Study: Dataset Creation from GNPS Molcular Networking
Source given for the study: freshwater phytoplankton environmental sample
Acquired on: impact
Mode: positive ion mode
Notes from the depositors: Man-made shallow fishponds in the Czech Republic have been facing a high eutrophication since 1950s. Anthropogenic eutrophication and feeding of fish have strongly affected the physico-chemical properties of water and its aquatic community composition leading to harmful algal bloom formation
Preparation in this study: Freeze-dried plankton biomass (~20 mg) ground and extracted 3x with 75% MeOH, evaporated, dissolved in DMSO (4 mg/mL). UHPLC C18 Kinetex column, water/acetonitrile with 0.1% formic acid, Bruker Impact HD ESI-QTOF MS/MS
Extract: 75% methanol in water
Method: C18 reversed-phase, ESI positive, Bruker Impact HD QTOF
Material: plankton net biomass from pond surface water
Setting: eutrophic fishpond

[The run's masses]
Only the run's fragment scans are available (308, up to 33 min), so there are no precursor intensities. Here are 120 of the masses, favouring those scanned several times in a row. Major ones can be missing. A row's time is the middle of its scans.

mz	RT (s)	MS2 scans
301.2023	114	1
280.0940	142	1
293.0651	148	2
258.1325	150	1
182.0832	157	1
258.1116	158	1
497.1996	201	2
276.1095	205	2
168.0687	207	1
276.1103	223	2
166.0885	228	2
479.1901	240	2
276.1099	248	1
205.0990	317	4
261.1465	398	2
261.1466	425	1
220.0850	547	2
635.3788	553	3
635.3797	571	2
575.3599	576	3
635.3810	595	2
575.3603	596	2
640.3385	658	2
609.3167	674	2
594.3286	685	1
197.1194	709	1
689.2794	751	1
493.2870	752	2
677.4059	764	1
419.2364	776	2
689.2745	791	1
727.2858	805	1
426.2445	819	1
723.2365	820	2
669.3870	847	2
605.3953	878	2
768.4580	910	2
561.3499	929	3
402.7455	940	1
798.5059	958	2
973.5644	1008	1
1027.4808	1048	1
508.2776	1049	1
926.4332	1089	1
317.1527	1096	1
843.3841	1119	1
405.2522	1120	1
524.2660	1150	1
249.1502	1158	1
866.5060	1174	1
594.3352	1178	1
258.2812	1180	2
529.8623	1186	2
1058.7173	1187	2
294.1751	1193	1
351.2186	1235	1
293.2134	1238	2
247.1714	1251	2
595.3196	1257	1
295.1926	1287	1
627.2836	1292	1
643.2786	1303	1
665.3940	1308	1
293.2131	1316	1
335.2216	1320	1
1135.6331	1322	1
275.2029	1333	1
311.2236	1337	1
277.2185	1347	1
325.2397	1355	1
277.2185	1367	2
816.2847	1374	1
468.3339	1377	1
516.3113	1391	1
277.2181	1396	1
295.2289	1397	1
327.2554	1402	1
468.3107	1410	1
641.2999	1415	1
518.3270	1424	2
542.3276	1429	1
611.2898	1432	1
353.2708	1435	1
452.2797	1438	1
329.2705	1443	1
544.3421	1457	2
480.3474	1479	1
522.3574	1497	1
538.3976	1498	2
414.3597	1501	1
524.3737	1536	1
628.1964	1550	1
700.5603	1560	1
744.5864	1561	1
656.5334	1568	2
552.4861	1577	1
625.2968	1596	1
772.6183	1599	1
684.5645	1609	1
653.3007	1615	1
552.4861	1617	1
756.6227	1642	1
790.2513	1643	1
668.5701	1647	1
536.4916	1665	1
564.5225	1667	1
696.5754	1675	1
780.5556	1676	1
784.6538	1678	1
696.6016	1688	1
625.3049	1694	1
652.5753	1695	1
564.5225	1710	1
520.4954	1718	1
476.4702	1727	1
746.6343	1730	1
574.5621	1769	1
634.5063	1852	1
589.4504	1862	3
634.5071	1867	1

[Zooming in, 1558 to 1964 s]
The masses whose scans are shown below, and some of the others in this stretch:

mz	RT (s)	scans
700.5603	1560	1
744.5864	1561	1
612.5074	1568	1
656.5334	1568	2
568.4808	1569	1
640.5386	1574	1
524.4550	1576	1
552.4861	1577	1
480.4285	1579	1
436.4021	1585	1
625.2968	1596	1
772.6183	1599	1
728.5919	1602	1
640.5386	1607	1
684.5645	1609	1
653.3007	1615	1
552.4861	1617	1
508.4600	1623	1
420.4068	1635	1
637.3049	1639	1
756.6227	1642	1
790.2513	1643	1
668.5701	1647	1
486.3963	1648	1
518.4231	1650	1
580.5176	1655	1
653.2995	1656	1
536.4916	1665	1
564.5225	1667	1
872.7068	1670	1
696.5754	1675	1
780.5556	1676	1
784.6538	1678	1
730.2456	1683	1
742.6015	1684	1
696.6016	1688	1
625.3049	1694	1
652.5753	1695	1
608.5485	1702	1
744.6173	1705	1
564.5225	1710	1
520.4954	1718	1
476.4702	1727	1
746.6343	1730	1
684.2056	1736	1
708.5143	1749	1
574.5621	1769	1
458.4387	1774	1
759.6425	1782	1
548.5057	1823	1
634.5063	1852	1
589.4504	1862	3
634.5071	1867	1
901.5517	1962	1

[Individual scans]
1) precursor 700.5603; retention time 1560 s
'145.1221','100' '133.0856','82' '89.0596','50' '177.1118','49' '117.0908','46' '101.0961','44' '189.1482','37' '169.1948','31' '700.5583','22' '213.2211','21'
Tentatively CCCCCCCCCCCCOCCOCCOCCOCCOCCOCCOCCOCCOCCOCCOCCCC or a related isomer (C36H74O11, [M+NH4]+). (p = 0.61). Likely class: Organooxygen compounds.
Assigned peaks: 89.0596 C4H9O2+ | 101.0961 C6H13O+ | 117.0908 C6H13O2+ | 133.0856 C6H13O3+ | 145.1221 C8H17O2+ | 169.1948 C12H25+ | 177.1118 C8H17O4+ | 189.1482 C10H21O3+ | 213.2211 C14H29O+ | 700.5583 C36H78NO11+ precursor

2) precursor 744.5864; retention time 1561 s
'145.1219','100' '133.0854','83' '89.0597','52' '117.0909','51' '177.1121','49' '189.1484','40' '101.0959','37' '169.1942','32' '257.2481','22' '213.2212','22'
Tentatively CCCCCCCCCCCCOCCOCCOCCOCCOCCOCCOCCOCCOCCOCCOCCOCCCC or a related isomer (C38H78O12, [M+NH4]+). (p = 0.51). Likely class: Organooxygen compounds.
Assigned peaks: 89.0597 C4H9O2+ | 101.0959 C6H13O+ | 117.0909 C6H13O2+ | 133.0854 C6H13O3+ | 145.1219 C8H17O2+ | 169.1942 C12H25+ | 177.1121 C8H17O4+ | 189.1484 C10H21O3+ | 213.2212 C14H29O+ | 257.2481 C16H33O2+

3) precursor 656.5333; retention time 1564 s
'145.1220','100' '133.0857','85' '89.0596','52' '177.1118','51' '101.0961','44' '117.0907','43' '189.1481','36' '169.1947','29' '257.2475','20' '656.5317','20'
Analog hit: Polidocanol | CCCCCCCCCCCCOCCOCCOCCOCCOCCOCCOCCOCCOCCO | [M+NH4]+ | delta +56.0626 | +C4H8. (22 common, 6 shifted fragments) So [M+NH4]+ of C34H70O10. Most simply C4H8 more (longer chain), position undetermined. The link is tentative.
Assigned peaks: 101.0961 C6H13O+ | 117.0907 C6H13O2+ | 145.1220 C8H17O2+ | 169.1947 C12H25+ | 189.1481 C10H21O3+ | 257.2475 C16H33O2+ | 656.5317 C34H74NO10+ precursor

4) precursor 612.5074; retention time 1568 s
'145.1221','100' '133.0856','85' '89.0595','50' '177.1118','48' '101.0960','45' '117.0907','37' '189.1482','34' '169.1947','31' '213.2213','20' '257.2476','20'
Tentatively CCCCCCCCCCCCOCCOCCOCCOCCOCCOCCOCCOCCOCCCC or a related isomer (C32H66O9, [M+NH4]+). (p = 0.51). Likely class: Organooxygen compounds.
Assigned peaks: 101.0960 C6H13O+ | 117.0907 C6H13O2+ | 145.1221 C8H17O2+ | 169.1947 C12H25+ | 189.1482 C10H21O3+ | 213.2213 C14H29O+ | 257.2476 C16H33O2+

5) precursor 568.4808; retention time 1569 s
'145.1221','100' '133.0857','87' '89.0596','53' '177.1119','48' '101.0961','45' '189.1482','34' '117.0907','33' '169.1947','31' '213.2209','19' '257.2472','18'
Tentatively CCCCCCCCCCCCOCCOCCOCCOCCOCCOCCOCCOCCCC or a related isomer (C30H62O8, [M+NH4]+). (p = 0.56). Likely class: Organooxygen compounds.
Assigned peaks: 101.0961 C6H13O+ | 117.0907 C6H13O2+ | 145.1221 C8H17O2+ | 169.1947 C12H25+ | 189.1482 C10H21O3+ | 213.2209 C14H29O+ | 257.2472 C16H33O2+

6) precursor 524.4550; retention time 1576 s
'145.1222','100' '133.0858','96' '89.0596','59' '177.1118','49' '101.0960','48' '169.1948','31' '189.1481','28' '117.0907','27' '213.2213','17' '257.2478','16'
Tentatively CCCCCCCCCCCCOCCOCCOCCOCCOCCOCCOCCCC or a related isomer (C28H58O7, [M+NH4]+). (p = 0.62). Likely class: Organooxygen compounds.
Assigned peaks: 101.0960 C6H13O+ | 117.0907 C6H13O2+ | 145.1222 C8H17O2+ | 169.1948 C12H25+ | 189.1481 C10H21O3+ | 213.2213 C14H29O+ | 257.2478 C16H33O2+

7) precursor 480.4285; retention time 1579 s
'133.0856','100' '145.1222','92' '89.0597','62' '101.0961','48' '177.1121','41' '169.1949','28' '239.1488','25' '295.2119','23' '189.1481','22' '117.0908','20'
Ion C26H58NO6+, likely [M+NH4]+ of C26H54O6; structure open. (p = 0.77). Likely class: Organooxygen compounds.
Candidates for C26H54O6 [M+NH4]+, with the chance of each: 2-[2-[2-[2-(2-hexadecoxyethoxy)ethoxy]ethoxy]ethoxy]ethanol, CCCCCCCCCCCCCCCCOCCOCCOCCOCCOCCO: 0.44 | CCCCCCCCCCCCOCCOCCOCCOCCOCCOCCCC: 0.09 | none of these: 0.47
Assigned peaks: 101.0961 C6H13O+ | 117.0908 C6H13O2+ | 145.1222 C8H17O2+ | 169.1949 C12H25+ | 189.1481 C10H21O3+ | 239.1488 C10H23O6+ | 295.2119 C14H31O6+

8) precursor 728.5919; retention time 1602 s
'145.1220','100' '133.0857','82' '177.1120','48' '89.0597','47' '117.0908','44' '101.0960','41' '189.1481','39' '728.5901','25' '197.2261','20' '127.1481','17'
Tentatively CCCCCCCCCCCCCCCCCCOCCOCCOCCOCCOCCOCCOCCOCCOCCOCCO or a related isomer (C38H78O11, [M+NH4]+). (p = 0.67). Likely class: Organooxygen compounds.
Assigned peaks: 101.0960 C6H13O+ | 117.0908 C6H13O2+ | 127.1481 C9H19+ | 145.1220 C8H17O2+ | 189.1481 C10H21O3+ | 197.2261 C14H29+ | 728.5901 C38H82NO11+ precursor

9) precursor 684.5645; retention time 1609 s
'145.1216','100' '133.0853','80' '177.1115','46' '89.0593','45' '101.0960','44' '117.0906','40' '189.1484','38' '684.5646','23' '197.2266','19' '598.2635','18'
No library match. No confident formula. Fragments with one fitting formula: 101.0960 C6H13O+, 89.0593 C4H9O2+.

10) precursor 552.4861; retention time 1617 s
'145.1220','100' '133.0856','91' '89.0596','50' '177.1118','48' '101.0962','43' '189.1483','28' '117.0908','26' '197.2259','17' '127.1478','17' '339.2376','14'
Ion C30H66NO7+, likely [M+NH4]+ of C30H62O7; structure open. (p = 0.86).
Candidates for C30H62O7 [M+NH4]+, with the chance of each: CCCCCCCCCCCCCCOCCOCCOCCOCCOCCOCCOCCCC (in silico): 0.21 | none of these: 0.79
Assigned peaks: 101.0962 C6H13O+ | 117.0908 C6H13O2+ | 127.1478 C9H19+ | 145.1220 C8H17O2+ | 189.1483 C10H21O3+ | 197.2259 C14H29+ | 339.2376 C16H35O7+

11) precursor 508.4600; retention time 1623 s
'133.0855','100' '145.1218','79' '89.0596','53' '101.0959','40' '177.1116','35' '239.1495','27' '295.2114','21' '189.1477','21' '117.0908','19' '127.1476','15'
Ion C28H62NO6+, likely [M+NH4]+ of C28H58O6; structure open. (p = 0.85).
Candidates for C28H58O6 [M+NH4]+, with the chance of each: CCCCCCCCCCCCCCOCCOCCOCCOCCOCCOCCCC (in silico): 0.20 | none of these: 0.80
Assigned peaks: 101.0959 C6H13O+ | 117.0908 C6H13O2+ | 127.1476 C9H19+ | 145.1218 C8H17O2+ | 189.1477 C10H21O3+ | 239.1495 C10H23O6+ | 295.2114 C14H31O6+

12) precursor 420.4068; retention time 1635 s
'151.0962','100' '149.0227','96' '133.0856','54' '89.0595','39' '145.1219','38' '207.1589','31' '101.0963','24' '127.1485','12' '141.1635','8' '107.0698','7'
Tentatively 2-[2-(2-octadecoxyethoxy)ethoxy]ethanol, CCCCCCCCCCCCCCCCCCOCCOCCOCCO or a related isomer (C24H50O4, [M+NH4]+). (p = 0.52).
Candidates for C24H50O4 [M+NH4]+, with the chance of each: 2-[2-(2-octadecoxyethoxy)ethoxy]ethanol, CCCCCCCCCCCCCCCCCCOCCOCCOCCO: 0.43 | CC(C)CCCCCCCCCCCCCCCOCCOCCOCCO (in silico): 0.08 | none of these: 0.49
Assigned peaks: 101.0963 C6H13O+ | 107.0698 C4H11O3+ | 127.1485 C9H19+ | 141.1635 C10H21+ | 145.1219 C8H17O2+ | 151.0962 C6H15O4+ | 207.1589 C10H23O4+

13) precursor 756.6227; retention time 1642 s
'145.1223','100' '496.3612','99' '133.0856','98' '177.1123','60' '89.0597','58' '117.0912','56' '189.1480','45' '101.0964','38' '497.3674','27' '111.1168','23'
Tentatively CCCCCCCCCCCCCCCCOCCOCCOCCOCCOCCOCCOCCOCCOCCOCCOCCCC or a related isomer (C40H82O11, [M+NH4]+). (p = 0.51). Likely class: Organooxygen compounds.
Assigned peaks: 101.0964 C6H13O+ | 111.1168 C8H15+ | 117.0912 C6H13O2+ | 145.1223 C8H17O2+ | 189.1480 C10H21O3+

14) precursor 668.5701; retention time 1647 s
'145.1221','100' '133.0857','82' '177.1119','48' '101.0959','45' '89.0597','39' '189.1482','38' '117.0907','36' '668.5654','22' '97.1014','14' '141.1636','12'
Tentatively CCCCCCCCCCCCCCCCOCCOCCOCCOCCOCCOCCOCCOCCOCCCC or a related isomer (C36H74O9, [M+NH4]+). (p = 0.51). Likely class: Organooxygen compounds.
Assigned peaks: 97.1014 C7H13+ | 101.0959 C6H13O+ | 117.0907 C6H13O2+ | 141.1636 C10H21+ | 145.1221 C8H17O2+ | 189.1482 C10H21O3+ | 668.5654 C36H78NO9+ precursor

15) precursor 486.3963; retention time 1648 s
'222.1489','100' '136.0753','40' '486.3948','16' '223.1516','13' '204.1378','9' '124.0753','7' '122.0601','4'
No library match. Formula candidates: C31H52NO3+, score 0.90. Under C31H52NO3+: fragments: 222.1489 C13H20NO2+, 204.1378 C13H18NO+, 136.0753 C8H10NO+, 124.0753 C7H10NO+, 122.0601 C7H8NO+.

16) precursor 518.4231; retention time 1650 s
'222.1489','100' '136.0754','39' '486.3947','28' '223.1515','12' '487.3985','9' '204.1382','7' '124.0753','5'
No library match. Formula candidates: C32H56NO4+, score 0.86. Under C32H56NO4+: assigned ions: 486.3947 C31H52NO3+, 222.1489 C13H20NO2+, 204.1382 C13H18NO+, 136.0754 C8H10NO+, 124.0753 C7H10NO+. Mass differences fit CH4O to 486.3947.

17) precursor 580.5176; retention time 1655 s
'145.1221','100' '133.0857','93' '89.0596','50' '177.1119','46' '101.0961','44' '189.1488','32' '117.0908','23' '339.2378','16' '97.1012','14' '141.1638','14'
Likely CCCCCCCCCCCCCCCCOCCOCCOCCOCCOCCOCCOCCCC or a close isomer (C32H66O7, [M+NH4]+). (p = 0.71).
Assigned peaks: 97.1012 C7H13+ | 101.0961 C6H13O+ | 117.0908 C6H13O2+ | 141.1638 C10H21+ | 145.1221 C8H17O2+ | 189.1488 C10H21O3+ | 339.2378 C16H35O7+

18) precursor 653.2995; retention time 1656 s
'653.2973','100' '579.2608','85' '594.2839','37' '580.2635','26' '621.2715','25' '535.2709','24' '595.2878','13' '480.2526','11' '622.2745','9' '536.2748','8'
Ion C37H41N4O7+, likely [M+H]+ of C37H40N4O7; structure open. (p = 0.78).
Candidates for C37H40N4O7 [M+H]+, with the chance of each: C=Cc1c2[nH]c(c1C)C=C1N=C(C(=C(O)C(=O)OC)C3=NC(=CC4=NC(=C2)C(C)=C4CC)C(C)=C3C(=O)OC)C(CCC(=O)OC)C1C: 0.13 | none of these: 0.87
Assigned peaks: 480.2526 C32H34NO3+ | 579.2608 C34H35N4O5+ (C3H6O2 lost) | 621.2715 C36H37N4O6+ (CH4O lost) | 653.2973 C37H41N4O7+ precursor

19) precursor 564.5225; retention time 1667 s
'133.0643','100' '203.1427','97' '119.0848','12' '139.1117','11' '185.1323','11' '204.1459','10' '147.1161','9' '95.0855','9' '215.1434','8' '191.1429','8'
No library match. No confident formula. Fragments with one fitting formula: 147.1161 C11H15+, 139.1117 C9H15O+, 119.0848 C9H11+, 95.0855 C7H11+.

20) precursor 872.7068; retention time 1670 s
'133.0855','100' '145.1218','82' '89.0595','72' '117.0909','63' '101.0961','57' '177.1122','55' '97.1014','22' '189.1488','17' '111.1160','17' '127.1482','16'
Tentatively CCCCCCCCCCCCCCCCCCOCCOCCOCCOCCOCCOCCOCCOCCOCCOCCOCCOCCOCCCC or a related isomer (C46H94O13, [M+NH4]+). (p = 0.51). Likely class: Organooxygen compounds.
Assigned peaks: 97.1014 C7H13+ | 101.0961 C6H13O+ | 111.1160 C8H15+ | 117.0909 C6H13O2+ | 127.1482 C9H19+ | 145.1218 C8H17O2+ | 189.1488 C10H21O3+

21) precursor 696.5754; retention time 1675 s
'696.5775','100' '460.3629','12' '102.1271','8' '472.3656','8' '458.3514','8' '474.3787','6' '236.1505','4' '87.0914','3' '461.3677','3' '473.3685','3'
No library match. No confident formula. Fragments with one fitting formula: 102.1271 C6H16N+, 87.0914 C4H11N2+.

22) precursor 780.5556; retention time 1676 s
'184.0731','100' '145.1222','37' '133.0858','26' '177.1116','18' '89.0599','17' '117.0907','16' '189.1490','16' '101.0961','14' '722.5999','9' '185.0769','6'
Probably PC 36:5, C44H78NO8P, as [M+H]+. (p = 0.76).
Assigned peaks: 101.0961 C6H13O+ | 117.0907 C6H13O2+ | 145.1222 C8H17O2+ | 184.0731 C5H15NO4P+ | 189.1490 C10H21O3+

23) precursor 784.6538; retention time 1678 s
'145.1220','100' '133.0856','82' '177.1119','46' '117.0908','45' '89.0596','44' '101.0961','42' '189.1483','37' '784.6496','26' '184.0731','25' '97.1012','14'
Tentatively CCCCCCCCCCCCCCCCCCOCCOCCOCCOCCOCCOCCOCCOCCOCCOCCOCCCC or a related isomer (C42H86O11, [M+NH4]+). (p = 0.51). Likely class: Organooxygen compounds.
Assigned peaks: 97.1012 C7H13+ | 101.0961 C6H13O+ | 117.0908 C6H13O2+ | 145.1220 C8H17O2+ | 189.1483 C10H21O3+ | 784.6496 C42H90NO11+ precursor

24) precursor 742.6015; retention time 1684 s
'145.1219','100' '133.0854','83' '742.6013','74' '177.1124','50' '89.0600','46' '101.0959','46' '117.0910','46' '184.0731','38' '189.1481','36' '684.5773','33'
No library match. No confident formula. Fragments with one fitting formula: 117.0910 C6H13O2+, 89.0600 C4H9O2+.

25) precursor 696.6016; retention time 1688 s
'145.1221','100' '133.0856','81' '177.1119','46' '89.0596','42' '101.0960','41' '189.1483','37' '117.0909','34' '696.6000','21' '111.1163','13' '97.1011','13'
Tentatively CCCCCCCCCCCCCCCCCCOCCOCCOCCOCCOCCOCCOCCOCCOCCCC or a related isomer (C38H78O9, [M+NH4]+). (p = 0.51). Likely class: Organooxygen compounds.
Assigned peaks: 97.1011 C7H13+ | 101.0960 C6H13O+ | 111.1163 C8H15+ | 117.0909 C6H13O2+ | 145.1221 C8H17O2+ | 189.1483 C10H21O3+ | 696.6000 C38H82NO9+ precursor

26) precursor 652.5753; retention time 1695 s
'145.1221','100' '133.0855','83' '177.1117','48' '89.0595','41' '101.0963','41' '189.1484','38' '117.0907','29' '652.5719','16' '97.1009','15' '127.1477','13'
Tentatively CCCCCCCCCCCCCCCCCCOCCOCCOCCOCCOCCOCCOCCOCCCC or a related isomer (C36H74O8, [M+NH4]+). (p = 0.51). Likely class: Organooxygen compounds.
Assigned peaks: 97.1009 C7H13+ | 101.0963 C6H13O+ | 117.0907 C6H13O2+ | 127.1477 C9H19+ | 145.1221 C8H17O2+ | 189.1484 C10H21O3+ | 652.5719 C36H78NO8+ precursor

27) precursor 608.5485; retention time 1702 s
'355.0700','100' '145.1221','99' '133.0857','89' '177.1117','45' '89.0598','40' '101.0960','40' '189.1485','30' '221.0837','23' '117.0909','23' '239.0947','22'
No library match. No confident formula. Fragments with one fitting formula: 117.0909 C6H13O2+, 89.0598 C4H9O2+.

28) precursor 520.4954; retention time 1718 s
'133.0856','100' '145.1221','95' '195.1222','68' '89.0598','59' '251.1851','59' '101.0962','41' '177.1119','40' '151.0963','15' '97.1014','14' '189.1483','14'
Tentatively 1-[2-[2-[2-(2-butoxyethoxy)ethoxy]ethoxy]ethoxy]octadecane, CCCCCCCCCCCCCCCCCCOCCOCCOCCOCCOCCCC or a related isomer (C30H62O5, [M+NH4]+). (p = 0.51).
Assigned peaks: 97.1014 C7H13+ | 101.0962 C6H13O+ | 145.1221 C8H17O2+ | 151.0963 C6H15O4+ | 189.1483 C10H21O3+ | 195.1222 C8H19O5+ | 251.1851 C12H27O5+

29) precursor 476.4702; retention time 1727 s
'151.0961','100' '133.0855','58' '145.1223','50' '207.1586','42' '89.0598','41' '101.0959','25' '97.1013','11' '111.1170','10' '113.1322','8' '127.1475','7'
Tentatively 2-[2-(2-docosoxyethoxy)ethoxy]ethanol, CCCCCCCCCCCCCCCCCCCCCCOCCOCCOCCO or a related isomer (C28H58O4, [M+NH4]+). (p = 0.50). Likely class: Organooxygen compounds.
Candidates for C28H58O4 [M+NH4]+, with the chance of each: 2-[2-(2-docosoxyethoxy)ethoxy]ethanol, CCCCCCCCCCCCCCCCCCCCCCOCCOCCOCCO: 0.40 | 1-[2-[2-(2-butoxyethoxy)ethoxy]ethoxy]octadecane, CCCCCCCCCCCCCCCCCCOCCOCCOCCOCCCC: 0.11 | none of these: 0.49
Assigned peaks: 97.1013 C7H13+ | 101.0959 C6H13O+ | 111.1170 C8H15+ | 113.1322 C8H17+ | 127.1475 C9H19+ | 145.1223 C8H17O2+ | 151.0961 C6H15O4+ | 207.1586 C10H23O4+

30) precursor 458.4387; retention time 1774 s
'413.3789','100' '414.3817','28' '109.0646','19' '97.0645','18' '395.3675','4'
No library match. Formula candidates: C31H56NO+, score 0.89. If right, neutral C31H55NO, [M+H]+. Under C31H56NO+: fragment formulas: 413.3789 C29H49O+, 395.3675 C29H47+, 109.0646 C7H9O+, 97.0645 C6H9O+. Mass differences fit C2H7N to 413.3789.

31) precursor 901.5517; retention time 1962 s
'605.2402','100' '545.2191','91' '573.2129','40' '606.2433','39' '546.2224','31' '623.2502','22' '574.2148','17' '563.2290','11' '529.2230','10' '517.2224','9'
Ion C55H73N4O7+, likely [M+H]+ of C55H72N4O7; structure open. (p = 0.79). Likely class: Tetrapyrroles and derivatives.
Assigned peaks: 545.2191 C33H29N4O4+ | 563.2290 C33H31N4O5+ | 573.2129 C34H29N4O5+ | 605.2402 C35H33N4O6+ | 623.2502 C35H35N4O7+

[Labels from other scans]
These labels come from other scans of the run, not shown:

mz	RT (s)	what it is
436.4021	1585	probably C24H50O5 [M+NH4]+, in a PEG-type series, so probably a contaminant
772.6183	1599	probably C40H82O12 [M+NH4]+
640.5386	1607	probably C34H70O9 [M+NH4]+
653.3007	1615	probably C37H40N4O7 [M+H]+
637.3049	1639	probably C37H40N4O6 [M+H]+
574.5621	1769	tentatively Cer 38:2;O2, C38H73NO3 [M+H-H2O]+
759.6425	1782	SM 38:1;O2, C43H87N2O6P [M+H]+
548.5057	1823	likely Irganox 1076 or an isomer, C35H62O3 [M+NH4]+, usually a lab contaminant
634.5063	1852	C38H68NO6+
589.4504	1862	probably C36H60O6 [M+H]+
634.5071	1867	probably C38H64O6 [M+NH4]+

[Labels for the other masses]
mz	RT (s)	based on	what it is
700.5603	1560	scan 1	tentatively CCCCCCCCCCCCOCCOCCOCCOCCOCCOCCOCCOCCOCCOCCOCCCC or an isomer, C36H74O11 [M+NH4]+, usually a lab contaminant
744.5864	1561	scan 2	tentatively CCCCCCCCCCCCOCCOCCOCCOCCOCCOCCOCCOCCOCCOCCOCCOCCCC or an isomer, C38H78O12 [M+NH4]+, usually a lab contaminant
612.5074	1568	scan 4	tentatively CCCCCCCCCCCCOCCOCCOCCOCCOCCOCCOCCOCCOCCCC or an isomer, C32H66O9 [M+NH4]+, usually a lab contaminant
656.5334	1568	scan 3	probably C34H70O10 [M+NH4]+, in a PEG-type series, so probably a contaminant
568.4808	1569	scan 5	tentatively CCCCCCCCCCCCOCCOCCOCCOCCOCCOCCOCCOCCCC or an isomer, C30H62O8 [M+NH4]+, usually a lab contaminant
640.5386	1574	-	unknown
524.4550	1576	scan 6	tentatively CCCCCCCCCCCCOCCOCCOCCOCCOCCOCCOCCCC or an isomer, C28H58O7 [M+NH4]+, usually a lab contaminant
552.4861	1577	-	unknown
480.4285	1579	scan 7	probably C26H54O6 [M+NH4]+, in a PEG-type series, so probably a contaminant
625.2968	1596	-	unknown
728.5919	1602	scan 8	tentatively CCCCCCCCCCCCCCCCCCOCCOCCOCCOCCOCCOCCOCCOCCOCCOCCO or an isomer, C38H78O11 [M+NH4]+, usually a lab contaminant
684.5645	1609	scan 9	unknown
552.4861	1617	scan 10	probably C30H62O7 [M+NH4]+
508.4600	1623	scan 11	probably C28H58O6 [M+NH4]+
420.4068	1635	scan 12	tentatively 2-[2-(2-octadecoxyethoxy)ethoxy]ethanol or an isomer, C24H50O4 [M+NH4]+, usually a lab contaminant
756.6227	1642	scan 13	tentatively CCCCCCCCCCCCCCCCOCCOCCOCCOCCOCCOCCOCCOCCOCCOCCOCCCC or an isomer, C40H82O11 [M+NH4]+, usually a lab contaminant
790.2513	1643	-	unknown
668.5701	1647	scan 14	tentatively CCCCCCCCCCCCCCCCOCCOCCOCCOCCOCCOCCOCCOCCOCCCC or an isomer, C36H74O9 [M+NH4]+, usually a lab contaminant
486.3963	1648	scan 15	unknown
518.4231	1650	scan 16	unknown
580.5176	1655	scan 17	likely CCCCCCCCCCCCCCCCOCCOCCOCCOCCOCCOCCOCCCC or an isomer, C32H66O7 [M+NH4]+, usually a lab contaminant
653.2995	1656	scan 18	probably C37H40N4O7 [M+H]+
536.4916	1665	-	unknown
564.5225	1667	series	probably an ethoxylated polymer, one of a series with steps of C2H4O
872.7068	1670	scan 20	tentatively CCCCCCCCCCCCCCCCCCOCCOCCOCCOCCOCCOCCOCCOCCOCCOCCOCCOCCOCCCC or an isomer, C46H94O13 [M+NH4]+, usually a lab contaminant
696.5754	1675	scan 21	unknown
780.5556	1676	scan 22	likely PC 36:5, C44H78NO8P [M+H]+
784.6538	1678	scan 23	tentatively CCCCCCCCCCCCCCCCCCOCCOCCOCCOCCOCCOCCOCCOCCOCCOCCOCCCC or an isomer, C42H86O11 [M+NH4]+, usually a lab contaminant
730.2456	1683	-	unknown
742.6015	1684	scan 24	unknown
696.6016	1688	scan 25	tentatively CCCCCCCCCCCCCCCCCCOCCOCCOCCOCCOCCOCCOCCOCCOCCCC or an isomer, C38H78O9 [M+NH4]+, usually a lab contaminant
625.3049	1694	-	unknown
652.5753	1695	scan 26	tentatively CCCCCCCCCCCCCCCCCCOCCOCCOCCOCCOCCOCCOCCOCCCC or an isomer, C36H74O8 [M+NH4]+, usually a lab contaminant
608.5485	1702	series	probably an ethoxylated polymer, one of a series with steps of C2H4O
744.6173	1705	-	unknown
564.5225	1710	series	probably an ethoxylated polymer, one of a series with steps of C2H4O
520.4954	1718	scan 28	tentatively 1-[2-[2-[2-(2-butoxyethoxy)ethoxy]ethoxy]ethoxy]octadecane or an isomer, C30H62O5 [M+NH4]+, usually a lab contaminant
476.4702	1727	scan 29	tentatively 2-[2-(2-docosoxyethoxy)ethoxy]ethanol or an isomer, C28H58O4 [M+NH4]+, usually a lab contaminant
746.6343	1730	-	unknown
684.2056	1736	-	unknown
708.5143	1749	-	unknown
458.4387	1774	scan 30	unknown
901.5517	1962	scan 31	probably C55H72N4O7 [M+H]+